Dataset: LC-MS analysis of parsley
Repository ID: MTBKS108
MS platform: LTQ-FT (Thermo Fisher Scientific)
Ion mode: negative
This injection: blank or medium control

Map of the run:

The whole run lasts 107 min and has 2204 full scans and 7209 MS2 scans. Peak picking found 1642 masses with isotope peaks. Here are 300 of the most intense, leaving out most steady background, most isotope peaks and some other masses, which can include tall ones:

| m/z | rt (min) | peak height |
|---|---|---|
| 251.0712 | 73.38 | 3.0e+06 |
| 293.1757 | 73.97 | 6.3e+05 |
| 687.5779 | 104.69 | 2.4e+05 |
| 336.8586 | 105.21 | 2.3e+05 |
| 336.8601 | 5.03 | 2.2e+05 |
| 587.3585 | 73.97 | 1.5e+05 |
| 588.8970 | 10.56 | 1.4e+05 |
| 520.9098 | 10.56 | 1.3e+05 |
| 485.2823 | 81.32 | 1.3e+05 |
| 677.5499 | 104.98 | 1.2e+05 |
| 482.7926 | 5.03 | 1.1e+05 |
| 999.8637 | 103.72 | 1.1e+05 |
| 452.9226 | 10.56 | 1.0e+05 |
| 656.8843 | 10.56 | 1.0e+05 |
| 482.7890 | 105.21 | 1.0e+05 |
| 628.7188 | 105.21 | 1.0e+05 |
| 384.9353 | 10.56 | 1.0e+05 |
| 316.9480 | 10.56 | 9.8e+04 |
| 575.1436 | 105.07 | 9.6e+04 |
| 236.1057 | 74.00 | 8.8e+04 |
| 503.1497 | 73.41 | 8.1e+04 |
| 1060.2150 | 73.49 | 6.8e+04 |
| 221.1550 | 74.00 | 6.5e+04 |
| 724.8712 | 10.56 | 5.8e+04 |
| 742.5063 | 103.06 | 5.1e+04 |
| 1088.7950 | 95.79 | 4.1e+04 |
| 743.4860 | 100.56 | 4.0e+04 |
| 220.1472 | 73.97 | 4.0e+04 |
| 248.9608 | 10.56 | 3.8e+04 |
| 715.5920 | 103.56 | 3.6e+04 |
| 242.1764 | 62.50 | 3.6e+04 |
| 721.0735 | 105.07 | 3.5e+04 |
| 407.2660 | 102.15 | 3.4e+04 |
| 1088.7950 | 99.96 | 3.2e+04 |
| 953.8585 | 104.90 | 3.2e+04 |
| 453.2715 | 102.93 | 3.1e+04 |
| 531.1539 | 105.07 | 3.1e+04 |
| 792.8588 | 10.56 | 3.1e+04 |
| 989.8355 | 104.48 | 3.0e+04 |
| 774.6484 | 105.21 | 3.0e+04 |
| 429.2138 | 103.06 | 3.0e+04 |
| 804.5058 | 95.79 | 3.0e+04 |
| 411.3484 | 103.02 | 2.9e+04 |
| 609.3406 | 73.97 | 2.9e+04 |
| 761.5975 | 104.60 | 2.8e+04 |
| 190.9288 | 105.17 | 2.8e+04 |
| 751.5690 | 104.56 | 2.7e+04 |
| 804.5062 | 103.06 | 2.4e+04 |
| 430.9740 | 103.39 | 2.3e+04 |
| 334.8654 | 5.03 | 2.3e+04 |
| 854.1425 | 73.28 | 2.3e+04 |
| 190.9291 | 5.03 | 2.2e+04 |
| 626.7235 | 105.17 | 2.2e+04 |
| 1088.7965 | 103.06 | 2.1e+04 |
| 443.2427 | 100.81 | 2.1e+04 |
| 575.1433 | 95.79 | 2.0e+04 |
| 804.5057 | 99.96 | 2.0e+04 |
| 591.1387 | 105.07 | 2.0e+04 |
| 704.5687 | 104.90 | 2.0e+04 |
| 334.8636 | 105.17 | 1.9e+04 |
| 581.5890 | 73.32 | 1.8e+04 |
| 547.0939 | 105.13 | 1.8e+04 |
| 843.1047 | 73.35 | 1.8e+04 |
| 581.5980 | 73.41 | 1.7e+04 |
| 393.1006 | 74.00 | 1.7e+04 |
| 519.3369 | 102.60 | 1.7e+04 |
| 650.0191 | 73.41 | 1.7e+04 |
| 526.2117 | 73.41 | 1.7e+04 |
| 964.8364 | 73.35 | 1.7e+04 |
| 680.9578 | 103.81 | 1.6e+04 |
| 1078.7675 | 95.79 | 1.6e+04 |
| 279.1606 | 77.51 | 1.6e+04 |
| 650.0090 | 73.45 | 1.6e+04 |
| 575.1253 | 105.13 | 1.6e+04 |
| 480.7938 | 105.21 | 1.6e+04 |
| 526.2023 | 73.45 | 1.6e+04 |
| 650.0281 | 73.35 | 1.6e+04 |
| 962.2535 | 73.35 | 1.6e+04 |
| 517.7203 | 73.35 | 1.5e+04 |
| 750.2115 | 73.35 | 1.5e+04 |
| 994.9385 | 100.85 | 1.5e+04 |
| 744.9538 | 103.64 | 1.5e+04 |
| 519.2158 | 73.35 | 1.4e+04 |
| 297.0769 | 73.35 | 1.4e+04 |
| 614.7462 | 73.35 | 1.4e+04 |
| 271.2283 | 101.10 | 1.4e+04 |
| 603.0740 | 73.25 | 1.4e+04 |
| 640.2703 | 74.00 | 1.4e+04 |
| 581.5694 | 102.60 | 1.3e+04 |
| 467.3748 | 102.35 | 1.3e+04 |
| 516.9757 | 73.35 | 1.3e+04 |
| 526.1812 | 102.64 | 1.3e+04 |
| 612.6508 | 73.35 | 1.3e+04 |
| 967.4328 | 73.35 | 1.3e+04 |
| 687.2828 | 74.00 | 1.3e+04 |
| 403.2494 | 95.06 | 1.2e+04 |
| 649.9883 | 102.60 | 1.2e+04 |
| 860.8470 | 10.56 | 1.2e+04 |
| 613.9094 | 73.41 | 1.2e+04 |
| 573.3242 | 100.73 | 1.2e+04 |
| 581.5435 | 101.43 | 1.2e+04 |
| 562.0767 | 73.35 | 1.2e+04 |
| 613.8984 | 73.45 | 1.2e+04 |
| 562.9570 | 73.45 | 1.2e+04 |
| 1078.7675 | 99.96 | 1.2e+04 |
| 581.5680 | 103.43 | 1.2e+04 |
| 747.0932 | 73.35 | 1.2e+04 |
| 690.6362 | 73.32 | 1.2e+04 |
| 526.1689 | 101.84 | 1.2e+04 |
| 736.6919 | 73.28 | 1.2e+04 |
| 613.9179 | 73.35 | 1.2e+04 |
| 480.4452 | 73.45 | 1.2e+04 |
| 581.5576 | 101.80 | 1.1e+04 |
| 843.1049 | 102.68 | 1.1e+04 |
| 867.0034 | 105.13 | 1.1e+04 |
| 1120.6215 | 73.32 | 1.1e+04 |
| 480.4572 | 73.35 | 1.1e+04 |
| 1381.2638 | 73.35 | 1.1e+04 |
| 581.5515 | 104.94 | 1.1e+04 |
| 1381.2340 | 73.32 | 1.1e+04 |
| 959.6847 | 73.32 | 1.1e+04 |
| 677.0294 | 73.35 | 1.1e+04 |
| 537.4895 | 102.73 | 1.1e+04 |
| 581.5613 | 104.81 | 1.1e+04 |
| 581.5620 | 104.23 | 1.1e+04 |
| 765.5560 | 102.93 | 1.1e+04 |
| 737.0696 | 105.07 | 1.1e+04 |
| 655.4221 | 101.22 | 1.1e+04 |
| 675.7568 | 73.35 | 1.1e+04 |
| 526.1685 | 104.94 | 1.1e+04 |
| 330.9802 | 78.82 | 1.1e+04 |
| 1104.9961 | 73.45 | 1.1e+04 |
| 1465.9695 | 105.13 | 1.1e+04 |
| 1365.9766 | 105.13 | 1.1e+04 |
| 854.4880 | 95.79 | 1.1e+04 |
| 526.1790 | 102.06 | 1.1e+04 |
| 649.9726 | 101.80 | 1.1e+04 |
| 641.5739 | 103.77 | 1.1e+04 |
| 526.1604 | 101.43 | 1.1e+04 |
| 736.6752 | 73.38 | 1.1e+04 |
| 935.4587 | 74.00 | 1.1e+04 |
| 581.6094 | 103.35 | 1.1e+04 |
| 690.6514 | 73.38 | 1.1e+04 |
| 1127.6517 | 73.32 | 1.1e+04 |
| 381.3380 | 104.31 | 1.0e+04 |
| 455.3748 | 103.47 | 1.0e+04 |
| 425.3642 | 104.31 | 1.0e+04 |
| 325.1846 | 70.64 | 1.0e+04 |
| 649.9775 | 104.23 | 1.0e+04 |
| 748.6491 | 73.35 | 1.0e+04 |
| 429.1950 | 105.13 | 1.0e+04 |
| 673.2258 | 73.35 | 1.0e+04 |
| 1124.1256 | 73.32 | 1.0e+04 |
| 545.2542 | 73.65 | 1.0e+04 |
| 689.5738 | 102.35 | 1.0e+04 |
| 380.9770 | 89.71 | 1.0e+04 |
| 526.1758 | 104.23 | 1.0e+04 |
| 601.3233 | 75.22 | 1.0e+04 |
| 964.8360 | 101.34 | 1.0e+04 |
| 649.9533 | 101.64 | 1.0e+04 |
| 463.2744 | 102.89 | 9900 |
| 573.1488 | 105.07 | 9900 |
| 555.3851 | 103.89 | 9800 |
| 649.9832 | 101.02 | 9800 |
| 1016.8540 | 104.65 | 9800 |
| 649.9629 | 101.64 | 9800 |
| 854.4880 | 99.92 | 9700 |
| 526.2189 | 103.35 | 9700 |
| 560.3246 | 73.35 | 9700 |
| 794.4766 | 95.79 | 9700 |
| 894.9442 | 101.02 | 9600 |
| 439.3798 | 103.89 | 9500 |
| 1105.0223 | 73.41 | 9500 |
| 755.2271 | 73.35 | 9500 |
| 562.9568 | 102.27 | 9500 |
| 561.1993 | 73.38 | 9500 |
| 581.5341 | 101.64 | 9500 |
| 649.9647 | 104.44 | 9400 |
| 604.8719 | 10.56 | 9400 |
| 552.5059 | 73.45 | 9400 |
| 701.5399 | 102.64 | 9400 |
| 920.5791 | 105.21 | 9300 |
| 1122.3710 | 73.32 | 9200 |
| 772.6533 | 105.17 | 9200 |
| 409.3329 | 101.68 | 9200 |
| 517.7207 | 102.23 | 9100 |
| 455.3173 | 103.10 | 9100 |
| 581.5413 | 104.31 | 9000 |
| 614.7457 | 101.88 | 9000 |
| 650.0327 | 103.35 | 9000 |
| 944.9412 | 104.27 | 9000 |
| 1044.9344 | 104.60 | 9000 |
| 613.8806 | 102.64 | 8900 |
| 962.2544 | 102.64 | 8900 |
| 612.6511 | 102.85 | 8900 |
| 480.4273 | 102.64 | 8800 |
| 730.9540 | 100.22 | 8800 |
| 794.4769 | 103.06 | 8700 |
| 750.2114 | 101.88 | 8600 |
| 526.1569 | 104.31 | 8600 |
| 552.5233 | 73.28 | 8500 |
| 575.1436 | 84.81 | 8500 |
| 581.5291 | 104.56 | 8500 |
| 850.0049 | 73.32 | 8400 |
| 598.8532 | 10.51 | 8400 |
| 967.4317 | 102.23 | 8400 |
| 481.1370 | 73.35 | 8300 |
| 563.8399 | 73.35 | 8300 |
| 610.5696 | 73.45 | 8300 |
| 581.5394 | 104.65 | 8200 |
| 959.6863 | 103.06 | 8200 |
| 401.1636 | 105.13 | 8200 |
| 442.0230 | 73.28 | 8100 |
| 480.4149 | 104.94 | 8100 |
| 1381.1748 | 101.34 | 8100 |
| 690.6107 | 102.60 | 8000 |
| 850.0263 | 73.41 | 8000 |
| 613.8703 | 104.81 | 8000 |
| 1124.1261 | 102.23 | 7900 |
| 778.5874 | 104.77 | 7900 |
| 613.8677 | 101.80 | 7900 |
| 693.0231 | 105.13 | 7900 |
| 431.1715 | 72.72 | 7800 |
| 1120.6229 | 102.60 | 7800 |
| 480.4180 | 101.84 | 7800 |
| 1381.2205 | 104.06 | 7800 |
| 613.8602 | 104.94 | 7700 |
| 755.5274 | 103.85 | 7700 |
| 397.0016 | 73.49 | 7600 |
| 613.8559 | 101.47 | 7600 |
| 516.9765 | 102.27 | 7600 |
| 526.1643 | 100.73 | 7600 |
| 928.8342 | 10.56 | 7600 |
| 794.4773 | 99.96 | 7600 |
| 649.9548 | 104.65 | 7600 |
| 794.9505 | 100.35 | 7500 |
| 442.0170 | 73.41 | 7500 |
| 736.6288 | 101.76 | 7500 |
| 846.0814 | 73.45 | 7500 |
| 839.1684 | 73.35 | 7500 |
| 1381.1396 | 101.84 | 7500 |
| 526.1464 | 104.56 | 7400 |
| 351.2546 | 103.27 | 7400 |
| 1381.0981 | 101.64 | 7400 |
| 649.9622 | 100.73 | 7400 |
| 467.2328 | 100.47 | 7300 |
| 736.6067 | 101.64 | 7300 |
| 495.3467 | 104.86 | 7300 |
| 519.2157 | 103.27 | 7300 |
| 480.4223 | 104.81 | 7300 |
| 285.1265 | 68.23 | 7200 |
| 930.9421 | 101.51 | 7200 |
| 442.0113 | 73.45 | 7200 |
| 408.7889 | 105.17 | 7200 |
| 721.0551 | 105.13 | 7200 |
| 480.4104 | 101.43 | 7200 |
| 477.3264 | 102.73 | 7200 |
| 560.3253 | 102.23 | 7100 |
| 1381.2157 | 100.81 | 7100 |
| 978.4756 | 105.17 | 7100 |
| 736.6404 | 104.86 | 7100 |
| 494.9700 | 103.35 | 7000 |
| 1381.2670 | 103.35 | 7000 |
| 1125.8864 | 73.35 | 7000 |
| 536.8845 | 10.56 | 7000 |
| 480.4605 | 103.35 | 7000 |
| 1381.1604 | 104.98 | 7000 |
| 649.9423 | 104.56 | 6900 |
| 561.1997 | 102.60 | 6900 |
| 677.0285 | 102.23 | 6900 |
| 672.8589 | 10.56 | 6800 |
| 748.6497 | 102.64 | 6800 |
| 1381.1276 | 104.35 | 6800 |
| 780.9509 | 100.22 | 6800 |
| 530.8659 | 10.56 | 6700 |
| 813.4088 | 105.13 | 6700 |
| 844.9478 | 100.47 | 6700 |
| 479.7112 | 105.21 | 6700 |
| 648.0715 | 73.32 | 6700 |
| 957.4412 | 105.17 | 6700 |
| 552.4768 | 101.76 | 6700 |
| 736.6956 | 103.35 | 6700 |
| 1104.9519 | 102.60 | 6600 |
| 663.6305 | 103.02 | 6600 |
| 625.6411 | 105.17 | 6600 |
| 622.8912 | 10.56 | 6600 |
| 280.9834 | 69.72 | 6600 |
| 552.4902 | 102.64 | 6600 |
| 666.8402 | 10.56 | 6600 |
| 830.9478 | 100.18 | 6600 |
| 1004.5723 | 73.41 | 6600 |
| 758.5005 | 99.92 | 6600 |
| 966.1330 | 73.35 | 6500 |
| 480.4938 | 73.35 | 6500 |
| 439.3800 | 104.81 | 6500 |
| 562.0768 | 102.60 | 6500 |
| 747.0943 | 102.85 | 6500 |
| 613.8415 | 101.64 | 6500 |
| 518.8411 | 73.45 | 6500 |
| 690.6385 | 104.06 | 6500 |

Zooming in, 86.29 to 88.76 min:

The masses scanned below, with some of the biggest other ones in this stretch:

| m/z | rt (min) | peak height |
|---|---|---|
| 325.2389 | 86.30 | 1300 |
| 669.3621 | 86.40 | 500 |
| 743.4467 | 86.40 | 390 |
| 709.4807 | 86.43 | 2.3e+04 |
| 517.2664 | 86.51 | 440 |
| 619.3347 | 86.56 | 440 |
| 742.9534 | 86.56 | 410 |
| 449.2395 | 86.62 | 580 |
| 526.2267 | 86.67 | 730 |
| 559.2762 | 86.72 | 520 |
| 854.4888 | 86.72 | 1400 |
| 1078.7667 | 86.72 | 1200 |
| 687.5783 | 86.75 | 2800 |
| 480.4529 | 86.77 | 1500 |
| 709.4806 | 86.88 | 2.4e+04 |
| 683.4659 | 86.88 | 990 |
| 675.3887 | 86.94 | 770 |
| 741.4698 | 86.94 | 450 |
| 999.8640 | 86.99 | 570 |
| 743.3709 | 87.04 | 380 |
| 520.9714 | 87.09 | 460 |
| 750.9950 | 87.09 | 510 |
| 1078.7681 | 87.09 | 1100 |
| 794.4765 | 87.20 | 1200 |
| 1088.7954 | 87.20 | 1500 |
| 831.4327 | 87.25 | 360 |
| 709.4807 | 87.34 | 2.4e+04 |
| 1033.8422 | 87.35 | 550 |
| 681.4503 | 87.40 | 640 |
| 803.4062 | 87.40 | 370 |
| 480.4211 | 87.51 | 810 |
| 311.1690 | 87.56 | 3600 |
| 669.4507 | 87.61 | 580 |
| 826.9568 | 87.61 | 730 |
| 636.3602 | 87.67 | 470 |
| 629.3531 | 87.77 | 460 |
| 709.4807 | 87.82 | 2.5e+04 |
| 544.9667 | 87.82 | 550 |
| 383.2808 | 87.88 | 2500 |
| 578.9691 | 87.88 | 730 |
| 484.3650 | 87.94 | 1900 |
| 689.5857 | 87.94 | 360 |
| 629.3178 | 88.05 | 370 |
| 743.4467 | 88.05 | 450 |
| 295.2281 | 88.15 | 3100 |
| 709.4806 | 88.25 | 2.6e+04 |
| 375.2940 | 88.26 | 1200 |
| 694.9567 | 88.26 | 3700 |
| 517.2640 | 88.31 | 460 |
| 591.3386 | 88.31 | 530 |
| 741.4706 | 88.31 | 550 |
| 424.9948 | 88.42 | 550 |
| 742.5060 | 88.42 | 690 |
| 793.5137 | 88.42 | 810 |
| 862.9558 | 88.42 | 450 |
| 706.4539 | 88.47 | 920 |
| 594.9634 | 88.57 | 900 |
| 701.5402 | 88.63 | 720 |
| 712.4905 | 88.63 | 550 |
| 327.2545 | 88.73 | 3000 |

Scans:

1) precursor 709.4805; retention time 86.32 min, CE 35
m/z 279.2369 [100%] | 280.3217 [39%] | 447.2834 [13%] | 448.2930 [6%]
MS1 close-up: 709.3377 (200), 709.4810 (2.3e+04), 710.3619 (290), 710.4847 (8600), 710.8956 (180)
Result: Tentative composition C40H70O8P-. A better scan would help confirm this. Much of the strong signal is not assigned to this ion.

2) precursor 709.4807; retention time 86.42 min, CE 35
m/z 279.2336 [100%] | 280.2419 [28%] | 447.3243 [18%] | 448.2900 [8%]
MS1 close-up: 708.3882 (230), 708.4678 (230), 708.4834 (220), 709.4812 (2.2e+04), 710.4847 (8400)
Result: [M-H]- of C40H71O8P; a weak lead is CCCCCC=CCC=CCCCCCCCC(=O)OCC(COP(=O)(O)OC)OC(=O)CCCCCCCC=CCC=CCCCCC or something close to it. (p = 0.69).
Possible structures for C40H71O8P [M-H]- (probability):
  0.16 CCCCCC=CCC=CCCCCCCCC(=O)OCC(COP(=O)(O)OC)OC(=O)CCCCCCCC=CCC=CCCCCC
  0.09 CCCCC=CCC=CCCCCCCCC(=O)OCC(COP(=O)(O)OCC)OC(=O)CCCCCCCC=CCC=CCCCCC
  0.04 CCCC=CCC=CCCCCCCCC(=O)OCC(COP(=O)(O)OCCC)OC(=O)CCCCCCCC=CCC=CCCCCC
  0.71 not listed
Annotated peaks:
  447.3243 C24H48O5P-
  279.2336 C18H31O2-

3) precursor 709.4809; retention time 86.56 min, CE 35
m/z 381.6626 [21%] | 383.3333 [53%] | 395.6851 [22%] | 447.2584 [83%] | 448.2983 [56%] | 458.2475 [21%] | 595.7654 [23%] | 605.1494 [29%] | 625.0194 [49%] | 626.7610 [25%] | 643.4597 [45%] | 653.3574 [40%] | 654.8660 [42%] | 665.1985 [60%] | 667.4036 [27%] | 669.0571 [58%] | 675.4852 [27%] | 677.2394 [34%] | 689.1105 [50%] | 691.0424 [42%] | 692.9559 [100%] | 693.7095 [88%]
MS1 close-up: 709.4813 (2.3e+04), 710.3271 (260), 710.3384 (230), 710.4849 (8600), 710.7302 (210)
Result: Tentative composition C40H70O8P-. A better scan would help confirm this. Much of the strong signal is not assigned to this ion.

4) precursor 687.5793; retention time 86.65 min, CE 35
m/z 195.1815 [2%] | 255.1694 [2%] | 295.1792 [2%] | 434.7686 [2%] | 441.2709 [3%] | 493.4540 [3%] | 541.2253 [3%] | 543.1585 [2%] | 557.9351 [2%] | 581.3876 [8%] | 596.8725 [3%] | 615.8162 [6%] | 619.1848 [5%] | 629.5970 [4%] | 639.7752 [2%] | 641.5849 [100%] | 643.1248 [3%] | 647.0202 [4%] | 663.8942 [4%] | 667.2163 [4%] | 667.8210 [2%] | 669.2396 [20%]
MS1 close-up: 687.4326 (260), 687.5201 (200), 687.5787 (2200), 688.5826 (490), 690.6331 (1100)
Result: Tentative formulas, best first: C39H80N2O5P- 0.11.

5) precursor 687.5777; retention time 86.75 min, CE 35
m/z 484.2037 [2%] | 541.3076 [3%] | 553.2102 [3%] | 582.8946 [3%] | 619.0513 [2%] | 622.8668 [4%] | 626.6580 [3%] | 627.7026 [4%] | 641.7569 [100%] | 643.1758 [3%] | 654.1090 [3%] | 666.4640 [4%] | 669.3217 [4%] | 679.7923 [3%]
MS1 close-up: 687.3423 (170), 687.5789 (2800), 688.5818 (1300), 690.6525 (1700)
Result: Tentative composition C40H79O8-. Much of the strong signal is not assigned to this ion.

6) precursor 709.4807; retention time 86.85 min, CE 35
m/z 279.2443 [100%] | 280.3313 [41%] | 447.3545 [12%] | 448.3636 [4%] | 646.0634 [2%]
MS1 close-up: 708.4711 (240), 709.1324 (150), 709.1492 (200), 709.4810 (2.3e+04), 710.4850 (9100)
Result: Tentative composition C40H70O8P-. A better scan would help confirm this.

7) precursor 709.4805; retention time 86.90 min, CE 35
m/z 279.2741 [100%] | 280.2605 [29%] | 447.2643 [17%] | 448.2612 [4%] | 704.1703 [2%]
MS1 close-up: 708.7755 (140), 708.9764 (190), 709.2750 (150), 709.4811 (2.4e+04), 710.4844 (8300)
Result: Tentative composition C40H70O8P-. A better scan would help confirm this. Much of the strong signal is not assigned to this ion.

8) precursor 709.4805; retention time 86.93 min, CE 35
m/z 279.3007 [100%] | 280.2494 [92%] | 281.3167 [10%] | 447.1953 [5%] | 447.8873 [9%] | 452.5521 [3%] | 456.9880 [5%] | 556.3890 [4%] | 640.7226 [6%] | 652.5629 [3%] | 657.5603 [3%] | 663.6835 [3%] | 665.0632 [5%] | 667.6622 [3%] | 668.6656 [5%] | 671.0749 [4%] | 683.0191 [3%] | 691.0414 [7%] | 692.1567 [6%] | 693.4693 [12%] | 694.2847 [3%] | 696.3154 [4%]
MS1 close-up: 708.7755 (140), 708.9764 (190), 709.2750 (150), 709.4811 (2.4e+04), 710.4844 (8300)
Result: Tentative composition C40H70O8P-. A better scan would help confirm this. Much of the strong signal is not assigned to this ion.

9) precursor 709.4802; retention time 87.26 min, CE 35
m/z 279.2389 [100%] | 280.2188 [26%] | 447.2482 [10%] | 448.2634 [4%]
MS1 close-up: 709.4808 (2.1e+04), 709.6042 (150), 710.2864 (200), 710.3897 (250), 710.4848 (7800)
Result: Tentative composition C40H70O8P-. A better scan would help confirm this. Much of the strong signal is not assigned to this ion.

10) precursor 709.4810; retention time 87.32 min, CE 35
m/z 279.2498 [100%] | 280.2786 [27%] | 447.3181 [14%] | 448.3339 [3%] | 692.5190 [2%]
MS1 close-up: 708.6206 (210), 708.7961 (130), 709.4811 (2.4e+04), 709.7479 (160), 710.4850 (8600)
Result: Tentative composition C40H70O8P-. A better scan would help confirm this. Much of the strong signal is not assigned to this ion.

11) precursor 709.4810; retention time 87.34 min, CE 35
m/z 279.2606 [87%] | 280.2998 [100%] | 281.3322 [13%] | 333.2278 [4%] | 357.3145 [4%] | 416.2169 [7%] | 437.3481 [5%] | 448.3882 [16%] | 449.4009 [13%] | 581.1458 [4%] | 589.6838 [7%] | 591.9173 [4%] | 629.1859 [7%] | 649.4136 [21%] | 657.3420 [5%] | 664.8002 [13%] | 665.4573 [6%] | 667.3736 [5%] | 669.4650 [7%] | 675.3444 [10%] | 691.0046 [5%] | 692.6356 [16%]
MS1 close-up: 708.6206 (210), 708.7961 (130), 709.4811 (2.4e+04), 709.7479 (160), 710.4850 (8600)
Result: Tentative composition C40H70O8P-. A better scan would help confirm this. Much of the strong signal is not assigned to this ion.

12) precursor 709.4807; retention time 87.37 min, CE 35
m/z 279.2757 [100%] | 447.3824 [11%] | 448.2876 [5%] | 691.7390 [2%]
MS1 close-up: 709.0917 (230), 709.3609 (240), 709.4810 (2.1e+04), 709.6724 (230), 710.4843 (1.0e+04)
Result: Tentative composition C40H70O8P-. A better scan would help confirm this. Much of the strong signal is not assigned to this ion.

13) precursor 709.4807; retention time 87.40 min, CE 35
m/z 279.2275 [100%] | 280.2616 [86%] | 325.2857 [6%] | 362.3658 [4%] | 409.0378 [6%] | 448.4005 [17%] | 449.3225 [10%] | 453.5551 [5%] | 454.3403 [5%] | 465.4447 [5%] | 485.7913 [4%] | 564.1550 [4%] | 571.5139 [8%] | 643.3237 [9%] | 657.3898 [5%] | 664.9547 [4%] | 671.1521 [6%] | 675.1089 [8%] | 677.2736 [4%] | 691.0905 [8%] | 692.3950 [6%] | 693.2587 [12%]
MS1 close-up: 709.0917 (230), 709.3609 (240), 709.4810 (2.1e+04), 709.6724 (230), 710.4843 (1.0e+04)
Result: Tentative composition C40H70O8P-. A better scan would help confirm this.

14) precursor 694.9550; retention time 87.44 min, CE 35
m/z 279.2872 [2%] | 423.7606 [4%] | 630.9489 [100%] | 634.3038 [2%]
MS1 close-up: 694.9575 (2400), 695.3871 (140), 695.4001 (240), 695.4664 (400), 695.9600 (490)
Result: Reads as inorganic or metal-containing ion. (p = 0.65)

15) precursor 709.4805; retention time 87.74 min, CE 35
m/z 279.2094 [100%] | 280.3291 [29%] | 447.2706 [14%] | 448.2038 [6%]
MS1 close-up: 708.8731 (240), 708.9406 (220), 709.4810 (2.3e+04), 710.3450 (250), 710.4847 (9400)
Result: [M-H]- of C40H71O8P; a weak lead is CCCCCC=CCC=CCCCCCCCC(=O)OCC(COP(=O)(O)OC)OC(=O)CCCCCCCC=CCC=CCCCCC or something close to it. A better scan would help confirm this. (p = 0.67).
Possible structures for C40H71O8P [M-H]- (probability):
  0.13 CCCCCC=CCC=CCCCCCCCC(=O)OCC(COP(=O)(O)OC)OC(=O)CCCCCCCC=CCC=CCCCCC
  0.09 CCCCC=CCC=CCCCCCCCC(=O)OCC(COP(=O)(O)OCC)OC(=O)CCCCCCCC=CCC=CCCCCC
  0.04 CCCC=CCC=CCCCCCCCC(=O)OCC(COP(=O)(O)OCCC)OC(=O)CCCCCCCC=CCC=CCCCCC
  0.74 not listed
Annotated peaks:
  279.2094 C14H32O3P-

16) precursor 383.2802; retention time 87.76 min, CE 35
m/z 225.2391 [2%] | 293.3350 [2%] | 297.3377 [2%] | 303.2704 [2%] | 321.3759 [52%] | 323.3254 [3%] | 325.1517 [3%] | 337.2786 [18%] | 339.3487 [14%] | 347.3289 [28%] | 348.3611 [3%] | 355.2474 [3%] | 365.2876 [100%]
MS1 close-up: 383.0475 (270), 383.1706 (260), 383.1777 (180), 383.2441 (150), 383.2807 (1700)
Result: Tentative composition C22H39O5-. Much of the strong signal is not assigned to this ion.

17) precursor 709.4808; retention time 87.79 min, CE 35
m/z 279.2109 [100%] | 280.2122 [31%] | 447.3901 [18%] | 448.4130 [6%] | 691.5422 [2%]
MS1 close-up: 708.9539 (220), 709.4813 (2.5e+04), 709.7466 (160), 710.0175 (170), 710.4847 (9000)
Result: [M-H]- of C40H71O8P; a weak lead is CCCCCC=CCC=CCCCCCCCC(=O)OCC(COP(=O)(O)OC)OC(=O)CCCCCCCC=CCC=CCCCCC or something close to it. A better scan would help confirm this. (p = 0.67).
Possible structures for C40H71O8P [M-H]- (probability):
  0.13 CCCCCC=CCC=CCCCCCCCC(=O)OCC(COP(=O)(O)OC)OC(=O)CCCCCCCC=CCC=CCCCCC
  0.09 CCCCC=CCC=CCCCCCCCC(=O)OCC(COP(=O)(O)OCC)OC(=O)CCCCCCCC=CCC=CCCCCC
  0.04 CCCC=CCC=CCCCCCCCC(=O)OCC(COP(=O)(O)OCCC)OC(=O)CCCCCCCC=CCC=CCCCCC
  0.74 not listed
Annotated peaks:
  279.2109 C21H27-

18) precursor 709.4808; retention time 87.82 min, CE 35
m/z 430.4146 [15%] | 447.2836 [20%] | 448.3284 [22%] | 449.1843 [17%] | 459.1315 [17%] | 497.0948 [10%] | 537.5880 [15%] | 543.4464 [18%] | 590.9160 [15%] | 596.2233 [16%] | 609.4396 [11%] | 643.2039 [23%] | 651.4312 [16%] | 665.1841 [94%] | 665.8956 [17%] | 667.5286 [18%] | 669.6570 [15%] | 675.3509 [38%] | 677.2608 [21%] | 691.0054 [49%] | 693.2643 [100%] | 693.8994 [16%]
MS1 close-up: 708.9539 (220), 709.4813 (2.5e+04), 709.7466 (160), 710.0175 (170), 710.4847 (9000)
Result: Tentative composition C40H70O8P-. A better scan would help confirm this. Much of the strong signal is not assigned to this ion.

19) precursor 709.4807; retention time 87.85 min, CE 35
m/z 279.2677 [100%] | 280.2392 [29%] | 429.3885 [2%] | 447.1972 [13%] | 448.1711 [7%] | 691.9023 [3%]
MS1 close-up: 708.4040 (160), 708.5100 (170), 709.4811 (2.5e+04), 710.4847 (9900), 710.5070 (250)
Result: Tentative composition C40H70O8P-. A better scan would help confirm this.

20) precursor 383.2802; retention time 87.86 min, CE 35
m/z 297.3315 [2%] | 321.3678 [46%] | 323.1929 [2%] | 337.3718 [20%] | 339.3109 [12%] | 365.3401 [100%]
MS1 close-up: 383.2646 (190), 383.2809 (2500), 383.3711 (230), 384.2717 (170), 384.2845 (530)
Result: Tentative composition C22H39O5-. Much of the strong signal is not assigned to this ion.

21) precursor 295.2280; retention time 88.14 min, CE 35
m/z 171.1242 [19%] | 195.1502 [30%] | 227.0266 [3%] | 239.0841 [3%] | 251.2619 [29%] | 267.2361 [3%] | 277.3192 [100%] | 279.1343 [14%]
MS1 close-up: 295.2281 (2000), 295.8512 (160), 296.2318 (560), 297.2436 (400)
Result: Tentative composition C18H31O3-. Much of the strong signal is not assigned to this ion.

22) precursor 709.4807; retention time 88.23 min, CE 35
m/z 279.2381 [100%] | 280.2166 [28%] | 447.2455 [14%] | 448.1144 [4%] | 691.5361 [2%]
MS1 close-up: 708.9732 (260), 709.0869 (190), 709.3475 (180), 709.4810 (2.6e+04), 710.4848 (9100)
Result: Tentative formulas, best first: C34H71N4O7P2- 0.21.

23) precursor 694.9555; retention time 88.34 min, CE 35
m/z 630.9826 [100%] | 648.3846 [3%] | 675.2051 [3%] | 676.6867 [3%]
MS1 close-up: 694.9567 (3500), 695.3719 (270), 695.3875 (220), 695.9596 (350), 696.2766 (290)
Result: Tentative formulas, best first: C19H13N4O21P2- 0.13.

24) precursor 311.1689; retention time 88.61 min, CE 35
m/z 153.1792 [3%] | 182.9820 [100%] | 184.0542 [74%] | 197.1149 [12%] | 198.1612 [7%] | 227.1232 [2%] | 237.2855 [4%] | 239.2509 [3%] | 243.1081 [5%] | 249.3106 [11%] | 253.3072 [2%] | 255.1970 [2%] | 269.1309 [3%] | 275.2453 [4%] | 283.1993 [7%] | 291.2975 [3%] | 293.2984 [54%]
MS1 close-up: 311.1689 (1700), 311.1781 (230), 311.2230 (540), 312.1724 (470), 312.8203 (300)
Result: Tentative composition C17H27O3S-. A better scan would help confirm this. Much of the strong signal is not assigned to this ion.

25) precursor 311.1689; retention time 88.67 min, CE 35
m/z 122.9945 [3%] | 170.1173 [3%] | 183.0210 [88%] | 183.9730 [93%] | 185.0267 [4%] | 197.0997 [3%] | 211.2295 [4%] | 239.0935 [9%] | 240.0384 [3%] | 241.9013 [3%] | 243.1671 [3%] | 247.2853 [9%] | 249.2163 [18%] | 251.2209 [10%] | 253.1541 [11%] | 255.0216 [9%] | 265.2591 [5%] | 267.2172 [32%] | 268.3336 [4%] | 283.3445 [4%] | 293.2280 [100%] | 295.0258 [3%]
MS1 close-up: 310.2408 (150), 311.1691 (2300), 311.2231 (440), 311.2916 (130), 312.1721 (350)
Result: Tentative composition C17H27O3S-. A better scan would help confirm this. Much of the strong signal is not assigned to this ion.

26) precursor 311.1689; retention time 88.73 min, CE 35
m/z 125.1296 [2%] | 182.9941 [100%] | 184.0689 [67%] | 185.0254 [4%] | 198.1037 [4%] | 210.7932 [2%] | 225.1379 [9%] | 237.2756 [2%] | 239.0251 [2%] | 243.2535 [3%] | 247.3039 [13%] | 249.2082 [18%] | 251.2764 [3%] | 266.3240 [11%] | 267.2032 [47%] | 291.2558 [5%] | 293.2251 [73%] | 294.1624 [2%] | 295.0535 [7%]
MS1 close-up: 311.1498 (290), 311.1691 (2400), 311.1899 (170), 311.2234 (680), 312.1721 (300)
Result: Tentative composition C17H27O3S-. A better scan would help confirm this. Much of the strong signal is not assigned to this ion.

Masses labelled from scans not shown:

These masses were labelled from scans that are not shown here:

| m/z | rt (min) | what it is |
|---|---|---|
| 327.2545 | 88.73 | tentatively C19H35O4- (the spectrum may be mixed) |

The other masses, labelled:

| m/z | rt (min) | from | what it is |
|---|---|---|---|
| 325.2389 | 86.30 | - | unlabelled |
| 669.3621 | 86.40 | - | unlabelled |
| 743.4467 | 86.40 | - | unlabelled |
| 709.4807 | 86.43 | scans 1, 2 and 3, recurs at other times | tentatively CCCCCC=CCC=CCCCCCCCC(=O)OCC(COP(=O)(O)OC)OC(=O)CCCCCCCC=CCC=CCCCCC or an isomer, C40H71O8P [M-H]- (perhaps background, or a peak's tail) |
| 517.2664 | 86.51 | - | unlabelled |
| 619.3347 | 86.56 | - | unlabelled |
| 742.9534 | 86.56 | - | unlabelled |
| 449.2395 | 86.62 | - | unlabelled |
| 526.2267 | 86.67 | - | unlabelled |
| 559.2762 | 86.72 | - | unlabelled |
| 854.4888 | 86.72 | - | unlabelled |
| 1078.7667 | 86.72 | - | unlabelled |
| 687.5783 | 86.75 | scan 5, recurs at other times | tentatively C40H79O8- (the spectrum may be mixed) (perhaps background, or a peak's tail) |
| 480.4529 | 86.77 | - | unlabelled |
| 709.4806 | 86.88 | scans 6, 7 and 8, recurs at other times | tentatively C40H70O8P- (perhaps background, or a peak's tail) |
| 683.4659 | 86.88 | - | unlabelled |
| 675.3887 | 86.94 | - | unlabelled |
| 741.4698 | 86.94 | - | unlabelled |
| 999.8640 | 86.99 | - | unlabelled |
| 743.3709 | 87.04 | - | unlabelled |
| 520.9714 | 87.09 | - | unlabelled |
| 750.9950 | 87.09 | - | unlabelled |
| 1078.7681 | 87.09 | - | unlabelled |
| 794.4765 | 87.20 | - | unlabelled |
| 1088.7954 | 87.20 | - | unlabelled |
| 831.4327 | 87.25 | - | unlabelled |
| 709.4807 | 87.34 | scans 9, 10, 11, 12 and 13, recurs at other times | tentatively C40H70O8P- (the spectrum may be mixed) (perhaps background, or a peak's tail) |
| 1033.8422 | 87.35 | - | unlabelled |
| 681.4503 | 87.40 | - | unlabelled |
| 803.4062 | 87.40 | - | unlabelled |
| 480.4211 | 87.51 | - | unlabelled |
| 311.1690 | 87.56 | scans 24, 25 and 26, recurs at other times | tentatively C17H27O3S- (the spectrum may be mixed) (perhaps background, or a peak's tail) |
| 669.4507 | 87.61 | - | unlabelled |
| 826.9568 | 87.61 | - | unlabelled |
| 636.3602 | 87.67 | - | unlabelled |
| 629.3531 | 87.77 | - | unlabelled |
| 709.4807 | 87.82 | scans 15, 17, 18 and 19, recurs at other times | tentatively CCCCCC=CCC=CCCCCCCCC(=O)OCC(COP(=O)(O)OC)OC(=O)CCCCCCCC=CCC=CCCCCC or an isomer, C40H71O8P [M-H]- (perhaps background, or a peak's tail) |
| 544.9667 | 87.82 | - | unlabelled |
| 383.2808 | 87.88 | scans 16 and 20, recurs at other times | tentatively C22H39O5- (the spectrum may be mixed) (perhaps background, or a peak's tail) |
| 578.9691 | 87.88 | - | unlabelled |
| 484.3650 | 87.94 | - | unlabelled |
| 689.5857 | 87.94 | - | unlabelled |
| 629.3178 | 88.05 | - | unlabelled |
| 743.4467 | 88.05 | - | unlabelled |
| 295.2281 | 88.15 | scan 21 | tentatively C18H31O3- (the spectrum may be mixed) |
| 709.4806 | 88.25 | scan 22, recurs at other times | unlabelled (perhaps background, or a peak's tail) |
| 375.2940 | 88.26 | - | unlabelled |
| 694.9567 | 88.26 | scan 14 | probably an inorganic or metal-containing ion |
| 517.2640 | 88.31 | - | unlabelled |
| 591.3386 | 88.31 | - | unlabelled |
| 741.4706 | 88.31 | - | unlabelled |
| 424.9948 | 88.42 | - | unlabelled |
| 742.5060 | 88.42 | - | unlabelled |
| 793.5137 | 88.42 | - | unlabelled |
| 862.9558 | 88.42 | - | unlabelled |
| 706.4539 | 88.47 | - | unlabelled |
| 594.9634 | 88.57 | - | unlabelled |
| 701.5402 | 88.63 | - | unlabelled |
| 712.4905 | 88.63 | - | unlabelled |